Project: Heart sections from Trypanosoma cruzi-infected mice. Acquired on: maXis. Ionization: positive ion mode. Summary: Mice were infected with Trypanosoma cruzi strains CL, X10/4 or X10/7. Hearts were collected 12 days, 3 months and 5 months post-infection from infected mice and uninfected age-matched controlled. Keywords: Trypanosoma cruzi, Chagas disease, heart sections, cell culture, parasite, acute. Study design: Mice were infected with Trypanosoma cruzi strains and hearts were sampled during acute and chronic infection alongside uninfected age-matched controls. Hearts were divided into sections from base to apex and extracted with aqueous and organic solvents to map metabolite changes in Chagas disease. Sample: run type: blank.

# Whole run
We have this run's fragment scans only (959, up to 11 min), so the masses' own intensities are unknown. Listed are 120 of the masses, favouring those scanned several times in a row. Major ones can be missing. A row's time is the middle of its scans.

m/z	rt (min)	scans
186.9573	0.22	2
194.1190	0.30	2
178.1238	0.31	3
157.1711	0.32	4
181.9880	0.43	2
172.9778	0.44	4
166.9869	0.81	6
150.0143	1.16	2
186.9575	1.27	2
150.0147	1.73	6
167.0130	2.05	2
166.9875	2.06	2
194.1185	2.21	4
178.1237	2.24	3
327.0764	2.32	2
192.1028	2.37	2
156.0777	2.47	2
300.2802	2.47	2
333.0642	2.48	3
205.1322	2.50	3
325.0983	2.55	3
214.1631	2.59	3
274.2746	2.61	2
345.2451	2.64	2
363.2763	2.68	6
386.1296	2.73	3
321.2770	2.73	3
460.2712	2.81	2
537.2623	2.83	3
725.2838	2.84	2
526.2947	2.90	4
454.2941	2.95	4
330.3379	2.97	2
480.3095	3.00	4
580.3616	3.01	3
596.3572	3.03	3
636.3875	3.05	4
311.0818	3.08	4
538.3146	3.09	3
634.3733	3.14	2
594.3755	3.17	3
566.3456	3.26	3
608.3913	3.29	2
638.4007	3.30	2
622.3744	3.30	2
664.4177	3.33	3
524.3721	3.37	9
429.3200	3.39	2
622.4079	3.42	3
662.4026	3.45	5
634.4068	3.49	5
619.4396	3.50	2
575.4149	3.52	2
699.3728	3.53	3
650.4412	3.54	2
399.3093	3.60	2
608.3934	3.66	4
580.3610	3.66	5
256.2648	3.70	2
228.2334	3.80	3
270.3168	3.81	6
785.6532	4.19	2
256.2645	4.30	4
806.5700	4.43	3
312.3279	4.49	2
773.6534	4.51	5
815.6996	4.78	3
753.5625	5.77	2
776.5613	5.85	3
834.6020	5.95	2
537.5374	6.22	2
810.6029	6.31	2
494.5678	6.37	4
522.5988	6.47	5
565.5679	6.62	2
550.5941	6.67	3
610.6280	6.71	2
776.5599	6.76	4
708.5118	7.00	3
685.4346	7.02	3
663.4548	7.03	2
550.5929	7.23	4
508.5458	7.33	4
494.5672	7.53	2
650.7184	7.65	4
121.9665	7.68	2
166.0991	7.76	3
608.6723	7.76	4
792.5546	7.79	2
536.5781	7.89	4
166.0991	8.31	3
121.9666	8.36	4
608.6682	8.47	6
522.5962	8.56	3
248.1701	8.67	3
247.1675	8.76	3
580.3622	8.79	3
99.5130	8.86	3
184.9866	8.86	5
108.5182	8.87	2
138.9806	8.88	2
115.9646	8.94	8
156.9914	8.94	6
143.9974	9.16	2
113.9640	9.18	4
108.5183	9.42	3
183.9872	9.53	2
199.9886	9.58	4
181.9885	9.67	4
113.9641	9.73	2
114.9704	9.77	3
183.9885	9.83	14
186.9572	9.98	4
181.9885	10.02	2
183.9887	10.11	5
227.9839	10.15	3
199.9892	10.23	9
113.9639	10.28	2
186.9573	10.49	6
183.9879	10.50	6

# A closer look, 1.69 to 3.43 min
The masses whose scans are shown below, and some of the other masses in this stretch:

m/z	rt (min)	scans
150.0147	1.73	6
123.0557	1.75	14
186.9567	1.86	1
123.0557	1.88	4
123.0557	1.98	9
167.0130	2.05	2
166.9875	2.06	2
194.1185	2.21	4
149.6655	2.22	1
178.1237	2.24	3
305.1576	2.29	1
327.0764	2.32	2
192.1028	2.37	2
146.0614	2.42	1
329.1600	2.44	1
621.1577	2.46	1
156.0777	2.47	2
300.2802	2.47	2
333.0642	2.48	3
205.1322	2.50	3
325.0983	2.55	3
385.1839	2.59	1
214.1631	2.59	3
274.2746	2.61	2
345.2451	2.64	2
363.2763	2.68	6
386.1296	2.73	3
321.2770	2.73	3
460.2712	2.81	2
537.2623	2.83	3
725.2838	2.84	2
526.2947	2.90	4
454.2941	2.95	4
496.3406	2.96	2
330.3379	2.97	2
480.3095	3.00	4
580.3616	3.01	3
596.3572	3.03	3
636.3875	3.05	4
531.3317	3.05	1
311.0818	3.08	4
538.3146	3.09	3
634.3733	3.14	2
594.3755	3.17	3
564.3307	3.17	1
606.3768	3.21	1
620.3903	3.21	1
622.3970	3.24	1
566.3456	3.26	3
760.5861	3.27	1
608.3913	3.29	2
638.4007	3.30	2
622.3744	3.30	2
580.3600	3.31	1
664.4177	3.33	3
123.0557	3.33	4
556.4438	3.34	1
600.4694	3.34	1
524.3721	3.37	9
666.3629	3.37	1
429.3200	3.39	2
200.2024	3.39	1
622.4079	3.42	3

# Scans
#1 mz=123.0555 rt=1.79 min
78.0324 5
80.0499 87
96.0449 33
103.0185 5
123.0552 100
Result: [M+H]+ of C6H6N2O, probably Nicotinamide, NC(=O)c1cccnc1.
Peak assignments:
- 80.0499 C5H6N+
- 96.0449 C5H6NO+
- 123.0552 precursor
Possible structures for C6H6N2O [M+H]+ (probability):
- Nicotinamide, NC(=O)c1cccnc1, p=89%
- something else, p=11%

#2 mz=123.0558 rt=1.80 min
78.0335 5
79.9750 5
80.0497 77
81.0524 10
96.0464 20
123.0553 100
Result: [M+H]+ of C6H6N2O, probably Nicotinamide, NC(=O)c1cccnc1. Likely class: Pyridines and derivatives.
Peak assignments:
- 78.0335 C5H4N+
- 80.0497 C5H6N+
- 123.0553 precursor
Possible structures for C6H6N2O [M+H]+ (probability):
- Nicotinamide, NC(=O)c1cccnc1, p=89%
- something else, p=11%

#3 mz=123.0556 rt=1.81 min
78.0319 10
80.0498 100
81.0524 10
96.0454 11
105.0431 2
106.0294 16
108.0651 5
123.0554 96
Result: [M+H]+ of C6H6N2O, probably Nicotinamide, NC(=O)c1cccnc1. Likely class: Pyridines and derivatives.
Peak assignments:
- 80.0498 C5H6N+
- 96.0454 C5H6NO+
- 106.0294 C6H4NO+
- 123.0554 precursor
Possible structures for C6H6N2O [M+H]+ (probability):
- Nicotinamide, NC(=O)c1cccnc1, p=90%
- something else, p=10%

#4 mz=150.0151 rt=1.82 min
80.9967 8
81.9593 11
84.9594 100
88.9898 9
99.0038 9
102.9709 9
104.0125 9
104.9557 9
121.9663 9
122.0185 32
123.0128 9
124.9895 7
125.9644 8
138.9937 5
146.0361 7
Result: Likely inorganic or metal-containing ion. A better scan would help confirm this.

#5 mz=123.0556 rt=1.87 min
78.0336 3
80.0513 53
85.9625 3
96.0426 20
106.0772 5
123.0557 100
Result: The ion is C6H7N2O+. A better scan would help confirm this.

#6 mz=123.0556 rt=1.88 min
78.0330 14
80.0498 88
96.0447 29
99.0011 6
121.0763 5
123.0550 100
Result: [M+H]+ of C6H6N2O, probably Nicotinamide, NC(=O)c1cccnc1.
Peak assignments:
- 78.0330 C5H4N+
- 80.0498 C5H6N+
- 96.0447 C5H6NO+
- 123.0550 precursor
Possible structures for C6H6N2O [M+H]+ (probability):
- Nicotinamide, NC(=O)c1cccnc1, p=89%
- something else, p=11%

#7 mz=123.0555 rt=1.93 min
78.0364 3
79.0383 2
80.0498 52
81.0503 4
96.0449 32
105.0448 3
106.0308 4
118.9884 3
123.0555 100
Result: [M+H]+ of C6H6N2O, probably Nicotinamide, NC(=O)c1cccnc1. Likely class: Pyridines and derivatives.
Peak assignments:
- 80.0498 C5H6N+
- 96.0449 C5H6NO+
- 105.0448 C6H5N2+
- 123.0555 precursor
Possible structures for C6H6N2O [M+H]+ (probability):
- Nicotinamide, NC(=O)c1cccnc1, p=90%
- something else, p=10%

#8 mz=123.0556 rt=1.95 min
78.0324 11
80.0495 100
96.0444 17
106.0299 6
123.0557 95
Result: [M+H]+ of C6H6N2O, probably Nicotinamide, NC(=O)c1cccnc1. Likely class: Pyridines and derivatives.
Peak assignments:
- 80.0495 C5H6N+
- 96.0444 C5H6NO+
- 106.0299 C6H4NO+
- 123.0557 precursor
Possible structures for C6H6N2O [M+H]+ (probability):
- Nicotinamide, NC(=O)c1cccnc1, p=90%
- something else, p=10%

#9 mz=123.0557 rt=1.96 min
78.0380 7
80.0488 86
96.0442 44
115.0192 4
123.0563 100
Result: [M+H]+ of C6H6N2O, probably Nicotinamide, NC(=O)c1cccnc1. Likely class: Pyridines and derivatives.
Peak assignments:
- 80.0488 C5H6N+
- 96.0442 C5H6NO+
- 123.0563 precursor
Possible structures for C6H6N2O [M+H]+ (probability):
- Nicotinamide, NC(=O)c1cccnc1, p=89%
- something else, p=11%

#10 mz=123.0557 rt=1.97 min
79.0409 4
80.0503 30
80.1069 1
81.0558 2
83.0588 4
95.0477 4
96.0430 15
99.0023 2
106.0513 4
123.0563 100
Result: [M+H]+ of C6H6N2O, probably Nicotinamide, NC(=O)c1cccnc1. Likely class: Pyridines and derivatives. A better scan would help confirm this.
Peak assignments:
- 79.0409 C5H5N+•
- 80.0503 C5H6N+
- 123.0563 precursor
Possible structures for C6H6N2O [M+H]+ (probability):
- Nicotinamide, NC(=O)c1cccnc1, p=86%
- something else, p=14%

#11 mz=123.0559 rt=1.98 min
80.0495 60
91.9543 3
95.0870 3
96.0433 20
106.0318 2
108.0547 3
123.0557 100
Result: [M+H]+ of C6H6N2O, probably Nicotinamide, NC(=O)c1cccnc1. Likely class: Pyridines and derivatives. A better scan would help confirm this.
Peak assignments:
- 80.0495 C5H6N+
- 123.0557 precursor
Possible structures for C6H6N2O [M+H]+ (probability):
- Nicotinamide, NC(=O)c1cccnc1, p=82%
- something else, p=18%

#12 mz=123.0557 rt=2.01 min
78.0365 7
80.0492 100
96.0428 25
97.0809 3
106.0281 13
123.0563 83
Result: [M+H]+ of C6H6N2O, probably Nicotinamide, NC(=O)c1cccnc1. Likely class: Pyridines and derivatives.
Peak assignments:
- 80.0492 C5H6N+
- 106.0281 C6H4NO+
- 123.0563 precursor
Possible structures for C6H6N2O [M+H]+ (probability):
- Nicotinamide, NC(=O)c1cccnc1, p=90%
- something else, p=10%

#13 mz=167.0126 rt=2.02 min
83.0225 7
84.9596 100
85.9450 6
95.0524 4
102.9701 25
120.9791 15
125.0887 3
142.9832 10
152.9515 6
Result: Likely inorganic or metal-containing ion.

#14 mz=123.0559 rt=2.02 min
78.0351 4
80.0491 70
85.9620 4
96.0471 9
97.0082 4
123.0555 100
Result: [M+H]+ of C6H6N2O, probably Nicotinamide, NC(=O)c1cccnc1. A better scan would help confirm this.
Peak assignments:
- 80.0491 C5H6N+
- 123.0555 precursor
Possible structures for C6H6N2O [M+H]+ (probability):
- Nicotinamide, NC(=O)c1cccnc1, p=84%
- something else, p=16%

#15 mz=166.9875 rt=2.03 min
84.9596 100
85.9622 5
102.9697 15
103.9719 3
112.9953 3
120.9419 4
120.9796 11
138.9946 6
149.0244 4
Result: Likely inorganic or metal-containing ion.

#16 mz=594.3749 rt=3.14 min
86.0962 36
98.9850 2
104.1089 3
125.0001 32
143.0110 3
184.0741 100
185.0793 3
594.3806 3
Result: Probably PC 21:1;O, C29H57NO9P, as [M]+.
Peak assignments:
- 86.0962 C5H12N+
- 184.0741 C5H15NO4P+
- 594.3806 precursor

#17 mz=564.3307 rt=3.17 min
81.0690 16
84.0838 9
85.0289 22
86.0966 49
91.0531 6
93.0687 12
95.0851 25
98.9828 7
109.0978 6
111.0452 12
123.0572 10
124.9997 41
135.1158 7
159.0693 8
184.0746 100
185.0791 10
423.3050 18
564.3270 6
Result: Ion formula probably C27H51NO9P+. Likely class: Glycerophospholipids.
Peak assignments:
- 81.0690 C6H9+
- 85.0289 C4H5O2+
- 86.0966 C5H12N+
- 95.0851 C7H11+
- 111.0452 C6H7O2+
- 184.0746 C5H15NO4P+
- 423.3050 C25H44O3P+
- 564.3270 precursor

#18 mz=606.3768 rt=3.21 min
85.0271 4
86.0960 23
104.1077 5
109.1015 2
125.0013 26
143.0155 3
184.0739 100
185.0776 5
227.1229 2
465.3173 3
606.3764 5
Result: A weak lead: PC 22:2;O, C30H56NO9P, [M+H]+.
Peak assignments:
- 86.0960 C5H12N+
- 104.1077 C5H14NO+
- 184.0739 C5H15NO4P+
- 606.3764 precursor

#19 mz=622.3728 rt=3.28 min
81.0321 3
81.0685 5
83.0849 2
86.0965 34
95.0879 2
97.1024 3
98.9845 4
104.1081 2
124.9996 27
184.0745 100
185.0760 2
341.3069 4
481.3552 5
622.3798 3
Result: Likely formula C30H56NO10P ([M+H]+, ion C30H57NO10P+). Likely class: Glycerophospholipids.
Peak assignments:
- 86.0965 C5H12N+
- 184.0745 C5H15NO4P+
- 341.3069 C21H41O3+
- 481.3552 C28H49O6+
- 622.3798 precursor

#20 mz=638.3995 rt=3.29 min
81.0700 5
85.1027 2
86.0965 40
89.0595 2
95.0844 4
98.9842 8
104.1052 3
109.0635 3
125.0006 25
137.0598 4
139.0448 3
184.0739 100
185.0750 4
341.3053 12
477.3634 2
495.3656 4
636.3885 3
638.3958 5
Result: A weak lead: PC 23:1;O2, C31H60NO10P, [M+H]+.
Peak assignments:
- 81.0700 C6H9+
- 86.0965 C5H12N+
- 98.9842 H4O4P+
- 184.0739 C5H15NO4P+
- 341.3053 C21H41O3+

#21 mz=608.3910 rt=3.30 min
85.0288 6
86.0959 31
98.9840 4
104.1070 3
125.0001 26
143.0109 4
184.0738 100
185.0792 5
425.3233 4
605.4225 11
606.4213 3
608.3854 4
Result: A weak lead: PC 22:1;O, C30H58NO9P, [M+H]+.
Peak assignments:
- 85.0288 C4H5O2+
- 86.0959 C5H12N+
- 184.0738 C5H15NO4P+

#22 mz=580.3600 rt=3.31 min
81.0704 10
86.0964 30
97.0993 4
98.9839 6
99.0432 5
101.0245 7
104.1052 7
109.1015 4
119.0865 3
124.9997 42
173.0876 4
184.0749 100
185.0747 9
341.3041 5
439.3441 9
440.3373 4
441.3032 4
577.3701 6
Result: Ion formula probably C28H55NO9P+. Likely class: Glycerophospholipids.
Peak assignments:
- 81.0704 C6H9+
- 86.0964 C5H12N+
- 98.9839 H4O4P+
- 101.0245 C4H5O3+
- 109.1015 C8H13+
- 184.0749 C5H15NO4P+
- 341.3041 C21H41O3+
- 439.3441 C26H47O5+
- 440.3373 C25H46NO5+

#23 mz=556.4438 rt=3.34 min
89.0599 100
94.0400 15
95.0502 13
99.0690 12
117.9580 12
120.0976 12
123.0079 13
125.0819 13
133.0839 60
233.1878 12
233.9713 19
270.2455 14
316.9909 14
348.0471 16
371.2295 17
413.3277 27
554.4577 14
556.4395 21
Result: Likely formula C28H58O9 ([M+NH4]+, ion C28H62NO9+). Much of the strong signal is not assigned to this ion.

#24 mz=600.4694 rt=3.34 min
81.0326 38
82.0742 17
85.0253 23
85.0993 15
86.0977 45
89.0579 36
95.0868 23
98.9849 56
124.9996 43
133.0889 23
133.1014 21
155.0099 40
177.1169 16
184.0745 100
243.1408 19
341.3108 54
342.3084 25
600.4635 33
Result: Small ions: 133.1014 C10H13+, 95.0868 C7H11+, 86.0977 C5H12N+. No formula scored well. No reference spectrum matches.

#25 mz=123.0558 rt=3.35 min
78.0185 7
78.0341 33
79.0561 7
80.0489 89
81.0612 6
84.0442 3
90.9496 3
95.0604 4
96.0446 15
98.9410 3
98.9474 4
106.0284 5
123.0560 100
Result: [M+H]+ of C6H6N2O, probably Nicotinamide, NC(=O)c1cccnc1. Likely class: Pyridines and derivatives.
Peak assignments:
- 78.0341 C5H4N+
- 80.0489 C5H6N+
- 95.0604 C5H7N2+
- 96.0446 C5H6NO+
- 106.0284 C6H4NO+
- 123.0560 precursor
Possible structures for C6H6N2O [M+H]+ (probability):
- Nicotinamide, NC(=O)c1cccnc1, p=87%
- something else, p=13%

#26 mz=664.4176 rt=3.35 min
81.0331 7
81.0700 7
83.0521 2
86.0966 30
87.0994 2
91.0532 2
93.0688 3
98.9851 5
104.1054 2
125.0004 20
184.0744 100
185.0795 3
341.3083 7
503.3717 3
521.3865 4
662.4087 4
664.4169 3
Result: Ion formula probably C33H63NO10P+.
Peak assignments:
- 81.0331 C5H5O+
- 81.0700 C6H9+
- 86.0966 C5H12N+
- 98.9851 H4O4P+
- 184.0744 C5H15NO4P+
- 664.4169 precursor

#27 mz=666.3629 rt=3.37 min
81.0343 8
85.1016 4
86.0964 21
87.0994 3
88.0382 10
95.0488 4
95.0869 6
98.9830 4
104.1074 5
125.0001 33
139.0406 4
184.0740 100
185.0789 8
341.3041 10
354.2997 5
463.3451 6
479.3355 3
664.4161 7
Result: A weak lead: PS 25:2;O2, C31H56NO12P, [M+H]+.
Peak assignments:
- 81.0343 C5H5O+
- 86.0964 C5H12N+
- 95.0488 C6H7O+
- 104.1074 C5H14NO+
- 184.0740 C5H15NO4P+
- 341.3041 C21H41O3+
- 354.2997 C21H40NO3+
- 463.3451 C28H47O5+

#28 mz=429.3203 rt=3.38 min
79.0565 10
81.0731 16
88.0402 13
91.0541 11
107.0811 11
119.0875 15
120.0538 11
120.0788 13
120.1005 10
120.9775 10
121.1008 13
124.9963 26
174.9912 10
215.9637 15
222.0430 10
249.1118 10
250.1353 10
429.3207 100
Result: Small ions: 121.1008 C9H13+, 107.0811 C3H11N2O2+, 91.0541 C7H7+, 88.0402 C3H6NO2+. Commonly read as 91.0541 (benzyl or tropylium), though other structures fit. No formula scored well. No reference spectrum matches.

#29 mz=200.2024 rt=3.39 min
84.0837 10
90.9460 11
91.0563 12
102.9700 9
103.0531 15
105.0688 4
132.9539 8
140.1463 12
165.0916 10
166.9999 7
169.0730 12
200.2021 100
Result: Ion formula probably C12H26NO+. A better scan would help confirm this.

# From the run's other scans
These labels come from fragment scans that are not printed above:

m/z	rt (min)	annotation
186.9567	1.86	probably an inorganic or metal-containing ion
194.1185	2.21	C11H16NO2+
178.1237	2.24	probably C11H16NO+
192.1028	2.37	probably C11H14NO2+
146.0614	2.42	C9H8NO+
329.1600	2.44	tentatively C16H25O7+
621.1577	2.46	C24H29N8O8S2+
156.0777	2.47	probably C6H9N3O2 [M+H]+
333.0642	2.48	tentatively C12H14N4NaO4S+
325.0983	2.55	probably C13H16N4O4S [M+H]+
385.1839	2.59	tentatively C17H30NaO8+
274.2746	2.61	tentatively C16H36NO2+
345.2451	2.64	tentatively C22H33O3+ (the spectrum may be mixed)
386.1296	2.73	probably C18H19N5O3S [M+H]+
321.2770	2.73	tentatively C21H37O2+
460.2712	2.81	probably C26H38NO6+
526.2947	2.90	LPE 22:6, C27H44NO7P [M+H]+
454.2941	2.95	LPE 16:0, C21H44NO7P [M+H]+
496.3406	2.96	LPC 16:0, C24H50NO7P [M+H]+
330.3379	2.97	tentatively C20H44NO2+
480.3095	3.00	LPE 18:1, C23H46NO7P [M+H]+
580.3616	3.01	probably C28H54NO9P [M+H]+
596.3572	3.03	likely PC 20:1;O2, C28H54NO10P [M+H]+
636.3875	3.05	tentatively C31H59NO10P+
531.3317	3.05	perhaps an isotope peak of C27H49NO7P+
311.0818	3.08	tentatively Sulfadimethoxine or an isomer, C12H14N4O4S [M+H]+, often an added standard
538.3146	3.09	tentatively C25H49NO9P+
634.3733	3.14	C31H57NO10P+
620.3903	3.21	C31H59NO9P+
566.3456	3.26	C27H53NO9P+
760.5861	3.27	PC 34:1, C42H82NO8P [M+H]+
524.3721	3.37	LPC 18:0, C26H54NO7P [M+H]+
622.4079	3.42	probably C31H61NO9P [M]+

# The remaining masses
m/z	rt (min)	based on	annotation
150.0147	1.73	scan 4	probably an inorganic or metal-containing ion
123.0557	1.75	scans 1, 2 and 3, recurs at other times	likely Nicotinamide, C6H6N2O [M+H]+ (perhaps background, or a peak's tail)
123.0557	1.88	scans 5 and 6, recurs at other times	likely Nicotinamide, C6H6N2O [M+H]+ (perhaps background, or a peak's tail)
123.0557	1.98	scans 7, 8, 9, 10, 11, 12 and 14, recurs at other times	likely Nicotinamide, C6H6N2O [M+H]+ (perhaps background, or a peak's tail)
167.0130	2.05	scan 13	probably an inorganic or metal-containing ion
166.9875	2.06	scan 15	probably an inorganic or metal-containing ion
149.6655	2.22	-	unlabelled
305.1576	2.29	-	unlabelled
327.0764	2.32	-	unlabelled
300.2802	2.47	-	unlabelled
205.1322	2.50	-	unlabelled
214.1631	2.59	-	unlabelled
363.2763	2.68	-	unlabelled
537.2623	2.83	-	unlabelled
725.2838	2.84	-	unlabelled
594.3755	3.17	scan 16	likely PC 21:1;O, C29H57NO9P [M]+
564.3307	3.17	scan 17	tentatively C27H51NO9P+
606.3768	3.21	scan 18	tentatively PC 22:2;O, C30H56NO9P [M+H]+
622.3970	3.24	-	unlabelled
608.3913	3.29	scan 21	tentatively PC 22:1;O, C30H58NO9P [M+H]+
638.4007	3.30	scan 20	tentatively PC 23:1;O2, C31H60NO10P [M+H]+
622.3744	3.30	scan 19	probably C30H56NO10P [M+H]+
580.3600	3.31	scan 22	tentatively C28H55NO9P+
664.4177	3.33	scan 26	tentatively C33H63NO10P+
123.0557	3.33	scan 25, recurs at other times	likely Nicotinamide, C6H6N2O [M+H]+ (perhaps background, or a peak's tail)
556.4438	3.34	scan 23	probably C28H58O9 [M+NH4]+ (the spectrum may be mixed)
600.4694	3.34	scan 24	unlabelled
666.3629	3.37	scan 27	tentatively PS 25:2;O2, C31H56NO12P [M+H]+
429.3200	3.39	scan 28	unlabelled
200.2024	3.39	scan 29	tentatively C12H26NO+